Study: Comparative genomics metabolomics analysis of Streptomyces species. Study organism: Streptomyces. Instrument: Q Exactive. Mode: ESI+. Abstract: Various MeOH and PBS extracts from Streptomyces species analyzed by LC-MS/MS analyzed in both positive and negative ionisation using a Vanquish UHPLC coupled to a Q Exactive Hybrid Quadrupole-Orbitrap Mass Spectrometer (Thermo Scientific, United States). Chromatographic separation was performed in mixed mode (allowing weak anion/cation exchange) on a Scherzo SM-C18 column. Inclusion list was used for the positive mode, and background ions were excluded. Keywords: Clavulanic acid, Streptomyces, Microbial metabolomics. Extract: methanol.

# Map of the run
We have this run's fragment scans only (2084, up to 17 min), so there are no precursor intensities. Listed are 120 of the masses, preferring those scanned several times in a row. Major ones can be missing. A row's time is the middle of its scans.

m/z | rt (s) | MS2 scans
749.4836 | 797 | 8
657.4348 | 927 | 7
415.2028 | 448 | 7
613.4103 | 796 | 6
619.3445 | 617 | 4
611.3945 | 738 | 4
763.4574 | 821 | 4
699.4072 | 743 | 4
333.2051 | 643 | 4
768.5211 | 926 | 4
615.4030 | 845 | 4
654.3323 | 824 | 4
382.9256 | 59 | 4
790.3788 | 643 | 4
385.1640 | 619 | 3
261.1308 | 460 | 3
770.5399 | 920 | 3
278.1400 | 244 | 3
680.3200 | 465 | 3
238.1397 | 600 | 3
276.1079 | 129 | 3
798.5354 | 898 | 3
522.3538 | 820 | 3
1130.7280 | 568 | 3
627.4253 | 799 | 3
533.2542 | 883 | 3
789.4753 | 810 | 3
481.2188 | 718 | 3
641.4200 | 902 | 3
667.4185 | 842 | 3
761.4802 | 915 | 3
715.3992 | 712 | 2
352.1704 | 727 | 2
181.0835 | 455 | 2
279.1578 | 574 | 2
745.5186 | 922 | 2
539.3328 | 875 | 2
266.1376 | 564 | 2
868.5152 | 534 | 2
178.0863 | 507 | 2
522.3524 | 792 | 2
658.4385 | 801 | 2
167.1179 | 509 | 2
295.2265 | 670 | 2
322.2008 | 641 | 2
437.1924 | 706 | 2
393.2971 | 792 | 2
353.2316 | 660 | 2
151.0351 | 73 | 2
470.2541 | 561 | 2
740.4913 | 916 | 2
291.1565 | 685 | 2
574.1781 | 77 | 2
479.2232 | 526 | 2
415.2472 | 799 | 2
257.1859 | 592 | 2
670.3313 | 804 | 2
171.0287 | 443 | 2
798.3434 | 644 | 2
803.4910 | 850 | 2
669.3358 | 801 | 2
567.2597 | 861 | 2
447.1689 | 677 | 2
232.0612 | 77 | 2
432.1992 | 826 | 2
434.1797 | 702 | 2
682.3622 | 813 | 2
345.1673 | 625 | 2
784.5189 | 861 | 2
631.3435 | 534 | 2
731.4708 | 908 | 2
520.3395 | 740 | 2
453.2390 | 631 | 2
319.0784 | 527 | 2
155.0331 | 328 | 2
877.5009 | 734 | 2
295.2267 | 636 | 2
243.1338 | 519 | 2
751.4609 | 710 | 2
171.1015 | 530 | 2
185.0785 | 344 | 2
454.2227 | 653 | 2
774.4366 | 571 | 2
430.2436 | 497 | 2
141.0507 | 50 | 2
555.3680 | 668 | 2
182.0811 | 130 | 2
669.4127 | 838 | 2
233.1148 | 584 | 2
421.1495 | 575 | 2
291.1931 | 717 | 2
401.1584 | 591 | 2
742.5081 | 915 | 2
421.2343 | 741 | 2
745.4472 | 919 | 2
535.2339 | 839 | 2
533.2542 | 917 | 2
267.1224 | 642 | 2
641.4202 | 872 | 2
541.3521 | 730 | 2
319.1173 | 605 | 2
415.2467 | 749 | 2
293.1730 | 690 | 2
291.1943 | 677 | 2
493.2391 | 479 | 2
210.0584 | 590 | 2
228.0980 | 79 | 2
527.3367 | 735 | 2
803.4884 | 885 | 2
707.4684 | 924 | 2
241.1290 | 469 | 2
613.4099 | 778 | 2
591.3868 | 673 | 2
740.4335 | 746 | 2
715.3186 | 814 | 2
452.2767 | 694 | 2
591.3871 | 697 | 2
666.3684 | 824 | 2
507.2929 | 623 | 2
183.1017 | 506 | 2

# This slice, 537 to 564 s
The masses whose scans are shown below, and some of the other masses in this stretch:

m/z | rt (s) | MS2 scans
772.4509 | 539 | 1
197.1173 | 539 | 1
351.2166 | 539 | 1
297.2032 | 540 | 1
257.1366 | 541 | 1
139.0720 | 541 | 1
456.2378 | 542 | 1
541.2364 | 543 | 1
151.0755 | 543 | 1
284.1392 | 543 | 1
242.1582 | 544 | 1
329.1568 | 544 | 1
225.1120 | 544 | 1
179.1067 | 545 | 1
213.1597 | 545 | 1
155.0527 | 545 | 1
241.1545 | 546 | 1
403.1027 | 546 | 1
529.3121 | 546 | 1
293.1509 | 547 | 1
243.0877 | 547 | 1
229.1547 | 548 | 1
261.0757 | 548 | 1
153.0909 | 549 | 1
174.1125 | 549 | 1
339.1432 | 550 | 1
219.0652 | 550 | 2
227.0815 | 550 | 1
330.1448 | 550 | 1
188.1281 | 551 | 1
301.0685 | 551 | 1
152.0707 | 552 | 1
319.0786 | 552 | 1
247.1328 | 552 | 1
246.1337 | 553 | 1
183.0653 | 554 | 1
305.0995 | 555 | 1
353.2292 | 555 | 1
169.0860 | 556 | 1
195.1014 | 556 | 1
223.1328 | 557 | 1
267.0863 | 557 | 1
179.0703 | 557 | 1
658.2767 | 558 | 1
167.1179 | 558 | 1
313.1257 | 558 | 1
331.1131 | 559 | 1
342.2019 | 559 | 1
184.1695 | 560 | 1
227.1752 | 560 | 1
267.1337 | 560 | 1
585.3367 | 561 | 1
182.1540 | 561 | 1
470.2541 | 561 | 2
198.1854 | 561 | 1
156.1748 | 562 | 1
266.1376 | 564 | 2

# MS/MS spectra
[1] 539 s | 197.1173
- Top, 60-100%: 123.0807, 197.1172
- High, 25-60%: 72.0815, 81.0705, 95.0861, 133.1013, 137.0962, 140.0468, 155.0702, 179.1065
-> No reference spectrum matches. No formula scored well. Precursor loses H2O to 179.1065, C3H6 to 155.0702, C2H4O2 to 137.0962, CH2O2 + H2O to 133.1013. Low-mass fragments fit 155.0702 C8H11O3+, 137.0962 C9H13O+, 133.1013 C10H13+, 123.0807 C8H11O+, 95.0861 C7H11+, 81.0705 C6H9+, 72.0815 C4H10N+.

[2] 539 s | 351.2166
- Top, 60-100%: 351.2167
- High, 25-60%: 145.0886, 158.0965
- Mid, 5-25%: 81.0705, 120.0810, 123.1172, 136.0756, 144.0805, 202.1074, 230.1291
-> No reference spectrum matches. No formula scored well. Low-mass fragments fit 158.0965 C11H12N+, 136.0756 C8H10NO+, 123.1172 C9H15+, 120.0810 C8H10N+, 81.0705 C6H9+. Commonly read as 136.0756 (tyrosine immonium), 120.0810 (phenylalanine immonium), though other structures fit.

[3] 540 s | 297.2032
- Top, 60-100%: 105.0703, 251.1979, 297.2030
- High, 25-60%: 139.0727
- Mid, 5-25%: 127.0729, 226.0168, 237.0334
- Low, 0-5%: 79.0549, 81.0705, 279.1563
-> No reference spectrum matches. No formula scored well. Precursor loses CH2O2 to 251.1979.

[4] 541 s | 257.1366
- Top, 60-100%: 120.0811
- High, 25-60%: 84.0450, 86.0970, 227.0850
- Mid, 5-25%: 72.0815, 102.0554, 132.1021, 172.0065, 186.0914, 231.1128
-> Best ion formula, uncertain: C16H18NO2+. What was isolated is the M+1 isotope of that ion.

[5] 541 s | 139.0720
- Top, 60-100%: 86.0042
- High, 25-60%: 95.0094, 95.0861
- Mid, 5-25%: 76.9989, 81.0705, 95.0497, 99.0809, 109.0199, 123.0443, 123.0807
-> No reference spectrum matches. No formula scored well. Low-mass fragments fit 99.0809 C6H11O+.

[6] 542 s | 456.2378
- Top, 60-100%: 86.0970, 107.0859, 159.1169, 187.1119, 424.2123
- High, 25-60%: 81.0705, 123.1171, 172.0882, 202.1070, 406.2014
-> Ion formula C26H34NO6+; adduct and structure open. This scan alone may not settle the call.
Candidates for C26H33NO6 [M+H]+, with the chance of each:
COC1C=CC=CC=CCC(O)C(C)C(O)C(C)=CCCC2=CC(=O)C=C(NC(=O)C1)C2=O (0.16)
not listed (0.84)
Peak assignments:
81.0705: C6H9+
86.0970: C5H12N+
107.0859: C8H11+
123.1171: C9H15+
159.1169: C12H15+
172.0882: C12H12O+•
187.1119: C13H15O+
202.1070: C9H16NO4+
406.2014: C25H28NO4+
424.2123: C25H30NO5+ (CH4O lost)

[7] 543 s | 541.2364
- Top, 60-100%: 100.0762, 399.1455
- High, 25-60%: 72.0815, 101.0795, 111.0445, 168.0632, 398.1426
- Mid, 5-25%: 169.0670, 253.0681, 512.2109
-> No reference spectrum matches. No formula scored well. Low-mass fragments fit 111.0445 C6H7O2+, 100.0762 C5H10NO+, 72.0815 C4H10N+.

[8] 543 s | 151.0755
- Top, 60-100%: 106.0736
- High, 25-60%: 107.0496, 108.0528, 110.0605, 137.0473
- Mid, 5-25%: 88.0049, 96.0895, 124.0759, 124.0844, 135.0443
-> Best ion formula, uncertain: C9H11O2+. Much of the strong signal is not assigned to this ion.

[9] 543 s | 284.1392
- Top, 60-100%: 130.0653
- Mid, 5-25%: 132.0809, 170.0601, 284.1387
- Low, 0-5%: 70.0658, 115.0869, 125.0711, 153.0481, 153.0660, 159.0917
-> Putatively cyclo(L-Trp-L-Pro) (C16H17N3O2, [M+H]+): O=C1NC(Cc2c[nH]c3ccccc23)C(=O)N2CCCC12. Class: Organic acids and derivatives / Carboxylic acids and derivatives.
Peak assignments:
70.0658: C4H8N+ pyrrolinium (proline/pyrrolidine immonium)
115.0869: C5H11N2O+
125.0711: C6H9N2O+
130.0653: C9H8N+ indolylmethyl (quinolinium)
132.0809: C9H10N+ from *Cc1c[nH]c2ccccc12
153.0660: C7H9N2O2+ from *C1NC(=O)C2CCCN2C1=O
159.0917: C10H11N2+ tryptophan immonium
170.0601: C11H8NO+
284.1387: C16H18N3O2+ (precursor)

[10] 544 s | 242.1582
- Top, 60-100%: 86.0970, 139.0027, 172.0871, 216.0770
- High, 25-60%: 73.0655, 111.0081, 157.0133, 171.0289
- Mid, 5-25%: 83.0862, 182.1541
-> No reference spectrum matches. No formula scored well. Low-mass fragments fit 86.0970 C5H12N+, 83.0862 C6H11+, 73.0655 C4H9O+. Commonly read as 86.0970 (leucine or isoleucine immonium), though other structures fit.

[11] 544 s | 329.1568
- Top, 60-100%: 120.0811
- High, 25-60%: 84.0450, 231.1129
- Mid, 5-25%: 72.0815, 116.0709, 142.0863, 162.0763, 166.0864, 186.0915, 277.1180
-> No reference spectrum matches. No formula scored well. Low-mass fragments fit 162.0763 C6H12NO4+, 142.0863 C7H12NO2+, 120.0811 C8H10N+, 116.0709 C5H10NO2+, 84.0450 C4H6NO+, 72.0815 C4H10N+. Commonly read as 120.0811 (phenylalanine immonium), 84.0450 (glutamate or glutamine fragment), though other structures fit.

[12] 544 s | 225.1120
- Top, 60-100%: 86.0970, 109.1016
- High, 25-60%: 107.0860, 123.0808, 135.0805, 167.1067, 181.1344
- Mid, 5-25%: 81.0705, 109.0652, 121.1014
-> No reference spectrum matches. No formula scored well. Low-mass fragments fit 135.0805 C9H11O+, 123.0808 C8H11O+, 121.1014 C9H13+, 109.1016 C8H13+, 109.0652 C7H9O+, 107.0860 C8H11+, 86.0970 C5H12N+, 81.0705 C6H9+. Commonly read as 86.0970 (leucine or isoleucine immonium), though other structures fit.

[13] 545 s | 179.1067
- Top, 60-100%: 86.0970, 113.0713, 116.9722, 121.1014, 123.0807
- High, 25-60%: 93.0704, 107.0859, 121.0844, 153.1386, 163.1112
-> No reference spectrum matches. No formula scored well. Low-mass fragments fit 123.0807 C8H11O+, 121.1014 C9H13+, 113.0713 C5H9N2O+, 107.0859 C8H11+, 93.0704 C7H9+, 86.0970 C5H12N+. Commonly read as 86.0970 (leucine or isoleucine immonium), though other structures fit.

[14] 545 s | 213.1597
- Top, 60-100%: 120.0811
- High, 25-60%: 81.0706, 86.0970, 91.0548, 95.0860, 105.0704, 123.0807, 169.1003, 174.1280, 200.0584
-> Best ion formula, uncertain: C11H21N2O2+. This scan alone may not settle the call.
Peak assignments:
81.0706: C6H9+
86.0970: C5H12N+
91.0548: C7H7+
95.0860: C7H11+
105.0704: C8H9+
120.0811: C8H10N+
123.0807: C8H11O+ (C3H10N2O lost)

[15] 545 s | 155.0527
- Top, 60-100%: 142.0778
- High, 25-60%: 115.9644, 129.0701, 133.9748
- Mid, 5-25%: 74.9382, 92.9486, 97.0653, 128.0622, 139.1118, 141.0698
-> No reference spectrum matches. No formula scored well. Low-mass fragments fit 97.0653 C6H9O+.

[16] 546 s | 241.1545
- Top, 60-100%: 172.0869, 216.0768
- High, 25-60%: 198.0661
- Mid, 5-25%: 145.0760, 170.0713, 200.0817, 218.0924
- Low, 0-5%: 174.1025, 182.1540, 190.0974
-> Best ion formula, uncertain: C12H21N2O3+. This scan alone may not settle the call. Much of the strong signal is not assigned to this ion.

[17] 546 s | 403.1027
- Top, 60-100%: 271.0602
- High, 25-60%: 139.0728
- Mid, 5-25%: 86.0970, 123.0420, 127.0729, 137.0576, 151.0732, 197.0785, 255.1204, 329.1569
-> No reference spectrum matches. No formula scored well. Precursor loses C5H8O4 to 271.0602. Low-mass fragments fit 86.0970 C5H12N+.

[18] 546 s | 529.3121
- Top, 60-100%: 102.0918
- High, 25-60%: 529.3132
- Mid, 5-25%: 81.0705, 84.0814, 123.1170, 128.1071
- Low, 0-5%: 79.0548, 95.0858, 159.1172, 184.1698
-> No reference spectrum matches. Tentative formulas, best first: C26H45N2O9+, score 0.49. Low-mass fragments fit 128.1071 C7H14NO+, 123.1170 C9H15+, 102.0918 C5H12NO+, 84.0814 C5H10N+, 81.0705 C6H9+.

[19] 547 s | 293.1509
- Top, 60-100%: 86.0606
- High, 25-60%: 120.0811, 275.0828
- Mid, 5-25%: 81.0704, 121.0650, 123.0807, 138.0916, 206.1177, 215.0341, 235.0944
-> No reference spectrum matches. No formula scored well. Low-mass fragments fit 138.0916 C8H12NO+, 123.0807 C8H11O+, 121.0650 C8H9O+, 120.0811 C8H10N+, 86.0606 C4H8NO+, 81.0704 C6H9+. Commonly read as 120.0811 (phenylalanine immonium), though other structures fit.

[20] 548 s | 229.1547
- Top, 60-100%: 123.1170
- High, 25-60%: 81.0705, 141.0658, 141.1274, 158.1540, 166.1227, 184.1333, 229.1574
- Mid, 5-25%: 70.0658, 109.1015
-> Best ion formula, uncertain: C11H21N2O3+.
Peak assignments:
70.0658: C4H8N+
81.0705: C6H9+
109.1015: C8H13+
123.1170: C9H15+
141.0658: C6H9N2O2+ (C5H12O lost)
141.1274: C9H17O+ (C2H4N2O2 lost)
158.1540: C9H20NO+ (C2HNO2 lost)
166.1227: C10H16NO+ (CH5NO2 lost)
184.1333: C10H18NO2+ (CH3NO lost)
229.1574: C11H21N2O3+ (precursor)

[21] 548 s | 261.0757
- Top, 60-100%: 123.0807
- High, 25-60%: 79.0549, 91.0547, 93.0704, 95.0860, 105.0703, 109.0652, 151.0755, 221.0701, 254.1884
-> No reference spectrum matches. Tentative formulas, best first: C14H13O5+, score 0.81. The first would be C14H12O5 as [M+H]+. Under C14H13O5+: assigned product ions: 109.0652 C7H9O+, 105.0703 C8H9+, 93.0704 C7H9+, 91.0547 C7H7+, 79.0549 C6H7+.

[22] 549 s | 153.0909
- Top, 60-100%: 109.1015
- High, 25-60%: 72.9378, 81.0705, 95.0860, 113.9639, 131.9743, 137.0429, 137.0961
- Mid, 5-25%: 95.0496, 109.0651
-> Ion formula C9H13O2+; adduct and structure open.
Candidates, with the chance of each:
Cc1ccc(C(C)CC=O)o1 as [M+H]+ (0.05)
4-methoxy-2-propyl-2,3-dihydropyran-6-one, CCCC1CC(OC)=CC(=O)O1 as [M+H-H2O]+ (0.04)
4-hydroxybut-2-enyl 2-methylbut-2-enoate, CC=C(C)C(=O)OCC=CCO as [M+H-H2O]+ (0.04)
not listed (0.87)
Peak assignments:
81.0705: C6H9+ (C3H4O2 lost)
95.0496: C6H7O+ (C3H6O lost)
95.0860: C7H11+ (C2H2O2 lost)
109.0651: C7H9O+ (C2H4O lost)
109.1015: C8H13+ (CO2 lost)

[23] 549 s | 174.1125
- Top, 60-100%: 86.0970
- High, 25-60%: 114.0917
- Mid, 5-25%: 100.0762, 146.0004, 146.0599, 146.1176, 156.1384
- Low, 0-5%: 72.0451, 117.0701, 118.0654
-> Ion C8H16NO3+, likely [M+H]+ of C8H15NO3; structure open. Likely class: Carboxylic acids and derivatives.
Candidates for C8H15NO3 [M+H]+, with the chance of each:
N-Acetyl-allo-isoleucine, CCC(C)C(NC(C)=O)C(=O)O (0.07)
N-acetyl-l-leucine, CC(=O)NC(CC(C)C)C(=O)O (0.05)
not listed (0.88)
Peak assignments:
72.0451: C3H6NO+
86.0970: C5H12N+ (C3H4O3 lost)
100.0762: C5H10NO+ (C3H6O2 lost)
114.0917: C6H12NO+ (C2H4O2 lost)
146.1176: C7H16NO2+ (CO lost)

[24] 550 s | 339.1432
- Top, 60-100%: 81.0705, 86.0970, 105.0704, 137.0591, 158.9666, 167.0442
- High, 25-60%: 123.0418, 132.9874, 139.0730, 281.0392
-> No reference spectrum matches. No formula scored well. Low-mass fragments fit 105.0704 C8H9+, 86.0970 C5H12N+, 81.0705 C6H9+. Commonly read as 86.0970 (leucine or isoleucine immonium), though other structures fit.

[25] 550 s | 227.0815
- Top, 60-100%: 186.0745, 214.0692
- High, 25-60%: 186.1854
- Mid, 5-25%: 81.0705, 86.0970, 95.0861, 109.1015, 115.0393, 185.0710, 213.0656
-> Ion formula C13H11N2O2+; adduct and structure open. This scan alone may not settle the call. Much of the strong signal is not assigned to this ion.

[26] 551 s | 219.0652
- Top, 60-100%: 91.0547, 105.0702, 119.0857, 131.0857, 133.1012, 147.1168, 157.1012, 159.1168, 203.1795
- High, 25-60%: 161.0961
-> Best ion formula, uncertain: C12H11O4+.

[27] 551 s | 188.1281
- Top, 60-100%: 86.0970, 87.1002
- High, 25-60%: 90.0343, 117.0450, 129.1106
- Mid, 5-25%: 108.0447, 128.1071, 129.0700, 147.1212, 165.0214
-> Ion C9H18NO3+, likely [M+H]+ of C9H17NO3; structure open. Much of the strong signal is not assigned to this ion.

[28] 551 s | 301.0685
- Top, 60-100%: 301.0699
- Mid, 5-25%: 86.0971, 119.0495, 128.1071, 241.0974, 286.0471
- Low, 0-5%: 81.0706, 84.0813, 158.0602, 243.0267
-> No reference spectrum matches. No formula scored well. Low-mass fragments fit 86.0971 C5H12N+, 84.0813 C5H10N+, 81.0706 C6H9+. Commonly read as 86.0971 (leucine or isoleucine immonium), 84.0813 (lysine or pipecolate immonium), though other structures fit.

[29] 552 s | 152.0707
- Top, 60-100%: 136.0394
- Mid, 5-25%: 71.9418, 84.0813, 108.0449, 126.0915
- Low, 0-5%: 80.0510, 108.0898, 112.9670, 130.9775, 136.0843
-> Ion formula C8H10NO2+; adduct and structure open.
Peak assignments:
108.0449: C6H6NO+ (C2H4O lost)
136.0394: C7H6NO2+ (CH4 lost)

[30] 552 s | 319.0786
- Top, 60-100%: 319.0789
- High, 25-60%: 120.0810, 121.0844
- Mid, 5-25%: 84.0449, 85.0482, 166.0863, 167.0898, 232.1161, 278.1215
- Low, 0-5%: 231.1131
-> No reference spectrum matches. No formula scored well. Low-mass fragments fit 84.0449 C4H6NO+. Commonly read as 84.0449 (glutamate or glutamine fragment), though other structures fit.

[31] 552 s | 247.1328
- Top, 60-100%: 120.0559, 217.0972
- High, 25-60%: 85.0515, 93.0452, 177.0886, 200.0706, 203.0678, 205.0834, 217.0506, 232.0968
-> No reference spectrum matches. No formula scored well.

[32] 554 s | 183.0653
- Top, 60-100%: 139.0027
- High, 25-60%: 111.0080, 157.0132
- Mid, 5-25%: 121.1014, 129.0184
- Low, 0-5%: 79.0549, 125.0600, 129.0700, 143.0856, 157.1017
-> Ion formula C9H11O4+; adduct and structure open.
Peak assignments:
79.0549: C6H7+
111.0080: C5H3O3+ (C4H8O lost)
125.0600: C7H9O2+ (C2H2O2 lost)
129.0184: C5H5O4+ (C4H6 lost)

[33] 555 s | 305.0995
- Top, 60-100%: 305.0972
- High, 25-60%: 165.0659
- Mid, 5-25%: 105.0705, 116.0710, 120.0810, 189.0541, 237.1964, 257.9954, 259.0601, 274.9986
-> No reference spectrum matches. No formula scored well. Low-mass fragments fit 165.0659 C8H9N2O2+, 120.0810 C8H10N+, 116.0710 C5H10NO2+, 105.0705 C8H9+. Commonly read as 120.0810 (phenylalanine immonium), though other structures fit.

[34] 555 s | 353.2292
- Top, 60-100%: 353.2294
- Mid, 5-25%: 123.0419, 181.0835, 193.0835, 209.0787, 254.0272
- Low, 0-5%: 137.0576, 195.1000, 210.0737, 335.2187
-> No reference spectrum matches. No formula scored well. Precursor loses H2O to 335.2187.

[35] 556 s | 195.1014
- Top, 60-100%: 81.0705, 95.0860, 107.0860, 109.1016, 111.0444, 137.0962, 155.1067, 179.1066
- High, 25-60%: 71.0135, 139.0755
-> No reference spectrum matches. No formula scored well. Precursor loses C3H2O3 to 109.1016. Low-mass fragments fit 155.1067 C9H15O2+, 137.0962 C9H13O+, 111.0444 C6H7O2+, 109.1016 C8H13+, 107.0860 C8H11+, 95.0860 C7H11+, 81.0705 C6H9+, 71.0135 C3H3O2+.

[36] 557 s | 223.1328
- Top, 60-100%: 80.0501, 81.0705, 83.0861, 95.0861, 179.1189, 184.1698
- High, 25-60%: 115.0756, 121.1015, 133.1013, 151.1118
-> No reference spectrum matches. No formula scored well. Low-mass fragments fit 151.1118 C10H15O+, 133.1013 C10H13+, 121.1015 C9H13+, 115.0756 C6H11O2+, 95.0861 C7H11+, 83.0861 C6H11+, 81.0705 C6H9+.

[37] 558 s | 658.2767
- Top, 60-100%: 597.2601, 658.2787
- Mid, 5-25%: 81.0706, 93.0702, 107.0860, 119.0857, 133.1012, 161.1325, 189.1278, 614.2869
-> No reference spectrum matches. Tentative formulas, best first: C23H48NO20+, score 0.38. Low-mass fragments fit 161.1325 C12H17+, 133.1012 C10H13+, 119.0857 C9H11+, 107.0860 C8H11+, 93.0702 C7H9+, 81.0706 C6H9+.

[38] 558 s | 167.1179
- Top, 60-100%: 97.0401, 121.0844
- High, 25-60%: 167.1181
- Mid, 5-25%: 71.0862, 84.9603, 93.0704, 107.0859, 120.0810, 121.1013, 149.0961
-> Ion C9H15N2O+, likely [M+H]+ of C9H14N2O; structure open.
Peak assignments:
71.0862: C5H11+ (C4H4N2O lost)
93.0704: C7H9+ (C2H6N2O lost)
97.0401: C4H5N2O+ (C5H10 lost)
107.0859: C8H11+ (CH4N2O lost)
120.0810: C8H10N+ (CH5NO lost)
167.1181: C9H15N2O+ (precursor)

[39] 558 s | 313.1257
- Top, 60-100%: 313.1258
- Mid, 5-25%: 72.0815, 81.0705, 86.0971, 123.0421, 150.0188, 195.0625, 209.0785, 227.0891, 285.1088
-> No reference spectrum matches. No formula scored well. Low-mass fragments fit 86.0971 C5H12N+, 81.0705 C6H9+. Commonly read as 86.0971 (leucine or isoleucine immonium), though other structures fit.

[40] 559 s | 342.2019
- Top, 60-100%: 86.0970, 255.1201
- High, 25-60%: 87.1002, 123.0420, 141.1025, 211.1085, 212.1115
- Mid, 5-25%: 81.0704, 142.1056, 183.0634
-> Best ion formula, uncertain: C16H28N3O5+. The call may need more than this one scan.
Peak assignments:
81.0704: C6H9+
86.0970: C5H12N+
141.1025: C7H13N2O+
183.0634: C7H9N3O3+•
211.1085: C10H15N2O3+

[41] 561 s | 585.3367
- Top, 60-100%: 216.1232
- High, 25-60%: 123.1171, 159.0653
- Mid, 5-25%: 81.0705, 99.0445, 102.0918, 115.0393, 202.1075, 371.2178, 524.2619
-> Best ion formula, uncertain: C29H49N2O10+.
Peak assignments:
81.0705: C6H9+
99.0445: C5H7O2+
102.0918: C5H12NO+
115.0393: C5H7O3+
123.1171: C9H15+
159.0653: C7H11O4+
202.1075: C9H16NO4+
216.1232: C10H18NO4+
371.2178: C18H31N2O6+
524.2619: C27H40O10+•

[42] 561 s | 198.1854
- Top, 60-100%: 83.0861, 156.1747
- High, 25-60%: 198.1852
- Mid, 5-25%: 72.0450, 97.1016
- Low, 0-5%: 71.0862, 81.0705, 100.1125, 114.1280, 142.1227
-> Ion C12H24NO+, likely [M+H]+ of C12H23NO; structure open.
Peak assignments:
72.0450: C3H6NO+
83.0861: C6H11+
97.1016: C7H13+
156.1747: C10H22N+ (C2H2O lost)
198.1852: C12H24NO+ (precursor)

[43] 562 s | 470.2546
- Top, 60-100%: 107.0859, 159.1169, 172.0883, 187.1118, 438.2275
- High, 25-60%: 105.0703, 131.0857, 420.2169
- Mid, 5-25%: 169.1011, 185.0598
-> Ion formula C27H36NO6+; adduct and structure open.
Peak assignments:
105.0703: C8H9+
107.0859: C8H11+
131.0857: C10H11+
159.1169: C12H15+
169.1011: C13H13+
172.0883: C12H12O+•
185.0598: C12H9O2+
187.1118: C13H15O+
420.2169: C26H30NO4+
438.2275: C26H32NO5+ (CH4O lost)

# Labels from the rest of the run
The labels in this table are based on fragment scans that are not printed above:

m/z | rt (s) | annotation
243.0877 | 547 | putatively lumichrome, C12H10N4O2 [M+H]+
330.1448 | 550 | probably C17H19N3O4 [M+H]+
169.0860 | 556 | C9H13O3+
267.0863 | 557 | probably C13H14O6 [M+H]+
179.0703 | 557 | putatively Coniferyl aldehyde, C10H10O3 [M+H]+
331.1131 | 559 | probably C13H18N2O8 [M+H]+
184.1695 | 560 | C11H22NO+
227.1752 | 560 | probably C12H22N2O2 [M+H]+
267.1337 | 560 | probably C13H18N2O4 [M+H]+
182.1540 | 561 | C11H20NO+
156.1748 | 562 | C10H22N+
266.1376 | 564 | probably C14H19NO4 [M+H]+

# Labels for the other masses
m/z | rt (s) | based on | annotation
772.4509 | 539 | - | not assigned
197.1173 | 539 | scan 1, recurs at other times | not assigned (perhaps background, or a peak's tail)
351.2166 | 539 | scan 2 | not assigned
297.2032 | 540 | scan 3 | not assigned
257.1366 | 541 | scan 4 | perhaps an isotope peak of C16H18NO2+
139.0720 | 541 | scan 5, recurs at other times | not assigned (perhaps background, or a peak's tail)
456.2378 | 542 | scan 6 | probably C26H34NO6+
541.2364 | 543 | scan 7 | not assigned
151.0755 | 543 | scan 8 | tentatively C9H11O2+ (the spectrum may be mixed)
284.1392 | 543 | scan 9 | putatively cyclo(L-Trp-L-Pro), C16H17N3O2 [M+H]+
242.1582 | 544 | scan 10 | not assigned
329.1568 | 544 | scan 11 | not assigned
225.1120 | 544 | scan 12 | not assigned
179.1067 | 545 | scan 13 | not assigned
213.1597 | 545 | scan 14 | tentatively C11H21N2O2+
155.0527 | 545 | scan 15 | not assigned
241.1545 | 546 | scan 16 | tentatively C12H21N2O3+ (the spectrum may be mixed)
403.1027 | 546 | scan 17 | not assigned
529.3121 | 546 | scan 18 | not assigned
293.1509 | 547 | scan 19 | not assigned
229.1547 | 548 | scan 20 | tentatively C11H21N2O3+
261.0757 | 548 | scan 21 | not assigned
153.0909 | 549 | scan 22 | C9H13O2+
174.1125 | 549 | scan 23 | probably C8H15NO3 [M+H]+
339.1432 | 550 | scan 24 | not assigned
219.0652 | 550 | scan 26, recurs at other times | tentatively C12H11O4+ (perhaps background, or a peak's tail)
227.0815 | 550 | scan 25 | probably C13H11N2O2+ (the spectrum may be mixed)
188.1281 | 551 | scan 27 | probably C9H17NO3 [M+H]+ (the spectrum may be mixed)
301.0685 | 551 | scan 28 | not assigned
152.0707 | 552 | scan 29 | C8H10NO2+
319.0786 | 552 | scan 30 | not assigned
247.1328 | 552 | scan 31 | not assigned
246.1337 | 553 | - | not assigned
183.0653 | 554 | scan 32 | C9H11O4+
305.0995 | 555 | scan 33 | not assigned
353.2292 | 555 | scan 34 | not assigned
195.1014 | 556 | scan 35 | not assigned
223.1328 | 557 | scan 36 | not assigned
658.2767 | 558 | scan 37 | not assigned
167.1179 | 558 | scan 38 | probably C9H14N2O [M+H]+
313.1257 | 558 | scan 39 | not assigned
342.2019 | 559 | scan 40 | tentatively C16H28N3O5+
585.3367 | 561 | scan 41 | tentatively C29H49N2O10+
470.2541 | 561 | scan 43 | C27H36NO6+
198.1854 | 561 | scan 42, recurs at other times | probably C12H23NO [M+H]+ (perhaps background, or a peak's tail)